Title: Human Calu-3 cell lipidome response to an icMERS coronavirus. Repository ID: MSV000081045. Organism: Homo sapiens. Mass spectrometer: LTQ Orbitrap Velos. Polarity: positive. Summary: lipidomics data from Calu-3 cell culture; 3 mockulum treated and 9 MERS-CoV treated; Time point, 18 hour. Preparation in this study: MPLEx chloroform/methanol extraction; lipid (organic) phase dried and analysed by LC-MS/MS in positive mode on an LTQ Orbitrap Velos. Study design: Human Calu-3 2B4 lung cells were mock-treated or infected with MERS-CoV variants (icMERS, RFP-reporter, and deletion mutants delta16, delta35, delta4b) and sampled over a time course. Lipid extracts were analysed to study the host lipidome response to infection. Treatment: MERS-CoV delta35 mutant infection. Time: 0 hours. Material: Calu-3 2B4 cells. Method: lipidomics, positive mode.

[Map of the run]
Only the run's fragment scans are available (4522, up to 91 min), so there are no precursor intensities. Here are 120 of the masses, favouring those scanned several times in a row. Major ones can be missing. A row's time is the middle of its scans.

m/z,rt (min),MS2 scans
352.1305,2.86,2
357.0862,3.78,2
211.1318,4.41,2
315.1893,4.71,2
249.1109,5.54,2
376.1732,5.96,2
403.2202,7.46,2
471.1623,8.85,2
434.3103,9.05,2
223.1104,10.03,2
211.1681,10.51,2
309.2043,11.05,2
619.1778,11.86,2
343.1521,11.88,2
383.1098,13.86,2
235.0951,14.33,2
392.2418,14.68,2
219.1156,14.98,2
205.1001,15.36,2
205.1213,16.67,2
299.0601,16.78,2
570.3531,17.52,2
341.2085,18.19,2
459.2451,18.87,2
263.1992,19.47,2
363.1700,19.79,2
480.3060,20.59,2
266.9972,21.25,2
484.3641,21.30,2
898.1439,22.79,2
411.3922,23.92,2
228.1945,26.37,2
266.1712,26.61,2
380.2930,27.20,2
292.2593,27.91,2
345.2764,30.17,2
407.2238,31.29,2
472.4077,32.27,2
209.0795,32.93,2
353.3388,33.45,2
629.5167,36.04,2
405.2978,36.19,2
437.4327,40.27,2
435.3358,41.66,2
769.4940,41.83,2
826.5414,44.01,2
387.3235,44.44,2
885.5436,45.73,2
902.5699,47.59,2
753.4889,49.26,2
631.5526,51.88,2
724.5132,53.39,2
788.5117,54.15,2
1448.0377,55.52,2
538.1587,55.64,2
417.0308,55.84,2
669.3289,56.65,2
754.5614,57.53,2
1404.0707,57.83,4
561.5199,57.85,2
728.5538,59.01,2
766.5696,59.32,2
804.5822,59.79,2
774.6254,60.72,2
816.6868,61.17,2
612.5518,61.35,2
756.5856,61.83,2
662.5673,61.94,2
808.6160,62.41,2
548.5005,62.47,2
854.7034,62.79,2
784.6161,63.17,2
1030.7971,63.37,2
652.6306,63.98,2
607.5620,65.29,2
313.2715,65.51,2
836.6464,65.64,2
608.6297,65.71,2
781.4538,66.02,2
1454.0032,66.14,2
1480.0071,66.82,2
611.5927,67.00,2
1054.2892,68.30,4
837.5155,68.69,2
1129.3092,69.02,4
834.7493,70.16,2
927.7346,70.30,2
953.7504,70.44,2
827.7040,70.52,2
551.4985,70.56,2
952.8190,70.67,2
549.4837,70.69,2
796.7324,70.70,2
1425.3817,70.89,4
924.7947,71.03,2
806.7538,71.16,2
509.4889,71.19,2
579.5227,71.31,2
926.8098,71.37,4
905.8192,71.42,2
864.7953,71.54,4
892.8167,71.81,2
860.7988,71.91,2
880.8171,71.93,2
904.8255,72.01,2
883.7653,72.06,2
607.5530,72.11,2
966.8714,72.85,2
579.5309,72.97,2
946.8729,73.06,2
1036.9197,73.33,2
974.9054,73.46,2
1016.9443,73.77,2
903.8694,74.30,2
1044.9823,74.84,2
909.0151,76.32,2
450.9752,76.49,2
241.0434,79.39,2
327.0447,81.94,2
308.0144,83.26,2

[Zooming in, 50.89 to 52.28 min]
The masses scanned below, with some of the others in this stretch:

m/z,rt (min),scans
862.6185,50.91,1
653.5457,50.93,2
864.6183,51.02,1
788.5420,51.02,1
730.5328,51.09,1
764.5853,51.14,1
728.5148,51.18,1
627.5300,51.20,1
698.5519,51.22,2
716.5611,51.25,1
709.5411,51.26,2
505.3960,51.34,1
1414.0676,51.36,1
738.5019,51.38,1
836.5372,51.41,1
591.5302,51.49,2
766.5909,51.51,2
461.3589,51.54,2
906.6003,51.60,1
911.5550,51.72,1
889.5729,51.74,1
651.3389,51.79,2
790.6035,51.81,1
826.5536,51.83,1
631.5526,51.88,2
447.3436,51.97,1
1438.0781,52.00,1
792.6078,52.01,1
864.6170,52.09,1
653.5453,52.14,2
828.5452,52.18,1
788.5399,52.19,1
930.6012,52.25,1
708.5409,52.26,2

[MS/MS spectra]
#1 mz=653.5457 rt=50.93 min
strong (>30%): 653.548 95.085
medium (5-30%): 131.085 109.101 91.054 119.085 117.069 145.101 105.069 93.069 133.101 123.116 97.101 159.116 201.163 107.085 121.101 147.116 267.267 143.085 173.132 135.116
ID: Composition C43H73O4+; not identified further. Class: Glycerolipids.
Peak assignments:
  91.054 C7H7+
  93.069 C7H9+
  95.085 C7H11+
  97.101 C7H13+
  105.069 C8H9+
  107.085 C8H11+
  109.101 C8H13+
  117.069 C9H9+
  119.085 C9H11+
  121.101 C9H13+
  123.116 C9H15+
  131.085 C10H11+
  133.101 C10H13+
  135.116 C10H15+
  143.085 C11H11+
  145.101 C11H13+
  147.116 C11H15+
  159.116 C12H15+
  173.132 C13H17+
  201.163 C15H21+
  267.267 C18H35O+
  653.548 C43H73O4+ precursor

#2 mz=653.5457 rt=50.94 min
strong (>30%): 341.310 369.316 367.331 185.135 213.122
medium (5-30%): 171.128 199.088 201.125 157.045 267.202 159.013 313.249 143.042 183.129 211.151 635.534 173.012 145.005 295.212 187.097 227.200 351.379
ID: Composition C43H73O4+; not identified further. A better scan would help confirm this. Much of the strong signal is not assigned to this ion.

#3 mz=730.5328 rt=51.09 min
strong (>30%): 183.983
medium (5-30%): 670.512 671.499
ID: Ion formula probably C40H77NO8P+. A better scan would help confirm this. Much of the strong signal is not assigned to this ion.

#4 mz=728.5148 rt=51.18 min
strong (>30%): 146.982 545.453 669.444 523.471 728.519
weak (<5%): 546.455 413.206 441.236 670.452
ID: Ion C38H76NNaO8P+, likely [M+Na]+ of C38H76NO8P; structure open. Class: Glycerophospholipids.
Peak assignments:
  146.982 C2H5NaO4P+
  669.444 C35H67NaO8P+ (C3H9N lost)
  728.519 C38H76NNaO8P+ precursor

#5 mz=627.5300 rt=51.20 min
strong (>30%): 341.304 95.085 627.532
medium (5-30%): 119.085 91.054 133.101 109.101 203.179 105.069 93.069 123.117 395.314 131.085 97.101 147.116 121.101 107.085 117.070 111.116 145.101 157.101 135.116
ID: Ion formula probably C41H71O4+.
Peak assignments:
  91.054 C7H7+
  93.069 C7H9+
  95.085 C7H11+
  97.101 C7H13+
  105.069 C8H9+
  107.085 C8H11+
  109.101 C8H13+
  111.116 C8H15+
  117.070 C9H9+
  119.085 C9H11+
  121.101 C9H13+
  123.117 C9H15+
  131.085 C10H11+
  133.101 C10H13+
  135.116 C10H15+
  145.101 C11H13+
  147.116 C11H15+
  157.101 C12H13+
  203.179 C15H23+
  341.304 C21H41O3+
  395.314 C24H43O4+
  627.532 C41H71O4+ precursor

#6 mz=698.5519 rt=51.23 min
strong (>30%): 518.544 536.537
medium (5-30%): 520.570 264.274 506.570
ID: Likely inorganic or metal-containing ion.

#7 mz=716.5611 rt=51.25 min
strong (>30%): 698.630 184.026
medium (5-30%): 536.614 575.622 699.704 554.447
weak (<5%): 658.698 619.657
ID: Ion formula probably C40H78NO9+. A better scan would help confirm this. Much of the strong signal is not assigned to this ion.

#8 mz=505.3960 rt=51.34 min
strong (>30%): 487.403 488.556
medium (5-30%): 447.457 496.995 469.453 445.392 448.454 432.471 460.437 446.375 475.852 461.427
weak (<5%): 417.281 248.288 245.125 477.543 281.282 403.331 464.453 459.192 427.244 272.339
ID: Ion formula probably C30H53N2O4+. A better scan would help confirm this. Much of the strong signal is not assigned to this ion.

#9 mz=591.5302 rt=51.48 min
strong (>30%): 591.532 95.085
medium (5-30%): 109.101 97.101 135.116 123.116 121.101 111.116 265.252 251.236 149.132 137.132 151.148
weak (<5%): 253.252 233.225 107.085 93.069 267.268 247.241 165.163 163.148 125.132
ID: Ion C38H71O4+, likely [M+H-H2O]+ of C38H72O5; structure open. Class: Glycerolipids.
Peak assignments:
  93.069 C7H9+
  95.085 C7H11+
  97.101 C7H13+
  107.085 C8H11+
  109.101 C8H13+
  111.116 C8H15+
  121.101 C9H13+
  123.116 C9H15+
  125.132 C9H17+
  135.116 C10H15+
  137.132 C10H17+
  149.132 C11H17+
  151.148 C11H19+
  163.148 C12H19+
  165.163 C12H21+
  233.225 C17H29+
  247.241 C18H31+
  251.236 C17H31O+
  253.252 C17H33O+
  265.252 C18H33O+
  267.268 C18H35O+
  591.532 C38H71O4+ precursor

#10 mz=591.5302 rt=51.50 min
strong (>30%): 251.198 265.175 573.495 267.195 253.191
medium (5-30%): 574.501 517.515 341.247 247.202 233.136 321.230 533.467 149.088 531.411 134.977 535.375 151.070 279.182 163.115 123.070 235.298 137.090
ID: Composition C38H71O4+; not identified further. A better scan would help confirm this.

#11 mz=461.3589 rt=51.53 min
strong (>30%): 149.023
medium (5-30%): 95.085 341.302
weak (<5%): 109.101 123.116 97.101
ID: Ion C29H49O4+, likely [M+H]+ of C29H48O4; structure open. Class: Benzene and substituted derivatives.
Candidates for C29H48O4 [M+H]+, with the chance of each:
  1-O-decyl 2-O-undecyl benzene-1,2-dicarboxylate, CCCCCCCCCCCOC(=O)c1ccccc1C(=O)OCCCCCCCCCC (0.25)
  CCCCCCCCCCCCCCOC(=O)c1ccccc1C(=O)OC(C(C)C)C(C)C (0.04)
  2-O-heptan-2-yl 1-O-tetradecyl benzene-1,2-dicarboxylate, CCCCCCCCCCCCCCOC(=O)c1ccccc1C(=O)OC(C)CCCCC (0.03)
  1-O-decyl 2-O-(9-methyldecyl) benzene-1,2-dicarboxylate, CCCCCCCCCCOC(=O)c1ccccc1C(=O)OCCCCCCCCC(C)C (0.03)
  something else (0.65)
Peak assignments:
  95.085 C7H11+
  109.101 C8H13+
  123.116 C9H15+
  149.023 C8H5O3+
  341.302 C21H41O3+

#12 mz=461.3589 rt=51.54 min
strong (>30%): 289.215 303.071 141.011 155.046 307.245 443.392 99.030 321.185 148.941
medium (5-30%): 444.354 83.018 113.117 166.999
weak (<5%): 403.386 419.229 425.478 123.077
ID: Composition C29H49O4+; not identified further. A better scan would help confirm this. Much of the strong signal is not assigned to this ion.

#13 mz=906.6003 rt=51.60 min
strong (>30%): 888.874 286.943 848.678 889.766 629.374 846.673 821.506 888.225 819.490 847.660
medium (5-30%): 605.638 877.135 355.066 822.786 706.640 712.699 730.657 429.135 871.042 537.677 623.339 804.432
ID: Ion formula probably C47H89NO13P+.

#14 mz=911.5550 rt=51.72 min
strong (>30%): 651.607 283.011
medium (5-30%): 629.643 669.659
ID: Ion C47H85NaO13P+, likely [M+Na]+ of C47H85O13P; structure open. A better scan would help confirm this.
Peak assignments:
  651.607 C45H79O2+

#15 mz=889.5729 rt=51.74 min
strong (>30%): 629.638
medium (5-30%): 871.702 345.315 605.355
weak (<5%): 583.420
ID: Comes out with scan 14, and together they fit one molecule, C47H85O13P, as [M+Na]+ there and [M+H]+ here. So this ion is probably C47H86O13P+.

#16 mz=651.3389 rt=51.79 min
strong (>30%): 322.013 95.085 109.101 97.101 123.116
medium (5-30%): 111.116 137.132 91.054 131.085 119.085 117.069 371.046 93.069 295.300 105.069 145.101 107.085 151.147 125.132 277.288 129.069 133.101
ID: Small ions: 151.147 C11H19+, 145.101 C11H13+, 137.132 C10H17+, 133.101 C10H13+, 131.085 C10H11+, 129.069 C10H9+, 125.132 C9H17+, 123.116 C9H15+, 119.085 C9H11+, 117.069 C9H9+, 111.116 C8H15+, 109.101 C8H13+, 107.085 C8H11+, 105.069 C8H9+, 97.101 C7H13+, 95.085 C7H11+, 93.069 C7H9+, 91.054 C7H7+. Tentative formulas, best first: C40H47N2O6+ 0.11. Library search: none.

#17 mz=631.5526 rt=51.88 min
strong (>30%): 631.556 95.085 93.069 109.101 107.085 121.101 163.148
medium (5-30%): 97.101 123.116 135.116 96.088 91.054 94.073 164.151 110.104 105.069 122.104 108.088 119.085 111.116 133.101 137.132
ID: Small ions: 163.148 C12H19+, 137.132 C10H17+, 135.116 C10H15+, 133.101 C10H13+, 123.116 C9H15+, 121.101 C9H13+, 119.085 C9H11+, 111.116 C8H15+, 109.101 C8H13+, 107.085 C8H11+, 105.069 C8H9+, 97.101 C7H13+, 95.085 C7H11+, 93.069 C7H9+, 91.054 C7H7+. Formula: undetermined. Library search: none.

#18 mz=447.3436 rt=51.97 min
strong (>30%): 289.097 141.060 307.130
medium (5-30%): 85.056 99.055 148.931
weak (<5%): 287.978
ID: Ion formula probably C28H47O4+. A better scan would help confirm this. Much of the strong signal is not assigned to this ion.

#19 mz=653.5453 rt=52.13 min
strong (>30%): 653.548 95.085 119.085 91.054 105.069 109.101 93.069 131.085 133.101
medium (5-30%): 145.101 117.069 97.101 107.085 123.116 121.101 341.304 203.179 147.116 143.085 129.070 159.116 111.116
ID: Composition C43H73O4+; not identified further. Class: Glycerolipids.
Peak assignments:
  91.054 C7H7+
  93.069 C7H9+
  95.085 C7H11+
  97.101 C7H13+
  105.069 C8H9+
  107.085 C8H11+
  109.101 C8H13+
  111.116 C8H15+
  117.069 C9H9+
  119.085 C9H11+
  121.101 C9H13+
  123.116 C9H15+
  129.070 C10H9+
  131.085 C10H11+
  133.101 C10H13+
  143.085 C11H11+
  145.101 C11H13+
  147.116 C11H15+
  159.116 C12H15+
  203.179 C15H23+
  341.304 C21H41O3+
  653.548 C43H73O4+ precursor

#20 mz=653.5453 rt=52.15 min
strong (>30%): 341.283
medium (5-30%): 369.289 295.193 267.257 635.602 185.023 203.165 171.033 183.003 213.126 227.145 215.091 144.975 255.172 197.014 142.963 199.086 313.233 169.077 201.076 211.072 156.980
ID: Composition C43H73O4+; not identified further. Class: Glycerolipids. A better scan would help confirm this.
Peak assignments:
  213.126 C15H17O+
  255.172 C18H23O+
  341.283 C24H37O+

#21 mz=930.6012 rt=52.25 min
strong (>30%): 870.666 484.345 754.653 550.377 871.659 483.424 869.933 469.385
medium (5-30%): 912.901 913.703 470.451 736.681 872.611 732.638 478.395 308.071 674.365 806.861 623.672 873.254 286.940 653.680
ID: Ion formula probably C49H89NO13P+. A better scan would help confirm this.

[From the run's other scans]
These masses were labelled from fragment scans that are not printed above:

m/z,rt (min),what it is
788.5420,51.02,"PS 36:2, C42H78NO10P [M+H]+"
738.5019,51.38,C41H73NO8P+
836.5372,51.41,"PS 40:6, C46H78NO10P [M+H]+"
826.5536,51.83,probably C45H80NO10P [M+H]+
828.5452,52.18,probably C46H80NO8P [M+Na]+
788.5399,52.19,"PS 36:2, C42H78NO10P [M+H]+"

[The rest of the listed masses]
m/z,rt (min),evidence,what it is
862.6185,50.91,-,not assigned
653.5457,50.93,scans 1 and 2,C43H73O4+
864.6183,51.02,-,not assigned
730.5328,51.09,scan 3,tentatively C40H77NO8P+ (the spectrum may be mixed)
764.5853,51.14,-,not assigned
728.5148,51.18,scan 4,probably C38H76NO8P [M+Na]+
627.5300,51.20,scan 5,tentatively C41H71O4+
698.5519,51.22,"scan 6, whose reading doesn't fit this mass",not assigned
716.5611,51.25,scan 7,tentatively C40H78NO9+ (the spectrum may be mixed)
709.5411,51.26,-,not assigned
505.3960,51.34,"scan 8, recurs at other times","tentatively C30H53N2O4+ (the spectrum may be mixed) (perhaps background, or a peak's tail)"
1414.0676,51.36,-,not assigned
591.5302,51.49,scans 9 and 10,probably C38H72O5 [M+H-H2O]+
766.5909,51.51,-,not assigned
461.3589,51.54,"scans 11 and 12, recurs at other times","probably C29H48O4 [M+H]+ (perhaps background, or a peak's tail)"
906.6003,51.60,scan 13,tentatively C47H89NO13P+
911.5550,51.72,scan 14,probably C47H85O13P [M+Na]+
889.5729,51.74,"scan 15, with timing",probably [M+H]+ of the molecule that gives 911.5550 (C47H85O13P)
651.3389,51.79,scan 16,not assigned
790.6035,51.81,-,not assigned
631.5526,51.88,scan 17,not assigned
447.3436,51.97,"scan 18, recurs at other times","tentatively C28H47O4+ (the spectrum may be mixed) (perhaps background, or a peak's tail)"
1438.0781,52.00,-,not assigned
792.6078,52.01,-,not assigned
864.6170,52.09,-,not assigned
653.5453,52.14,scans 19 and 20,C43H73O4+
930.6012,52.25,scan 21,tentatively C49H89NO13P+
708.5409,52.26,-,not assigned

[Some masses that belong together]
- At 51.72 min, 2 masses probably come from one molecule, C47H85O13P: 911.5550 [M+Na]+ and 889.5729 [M+H]+.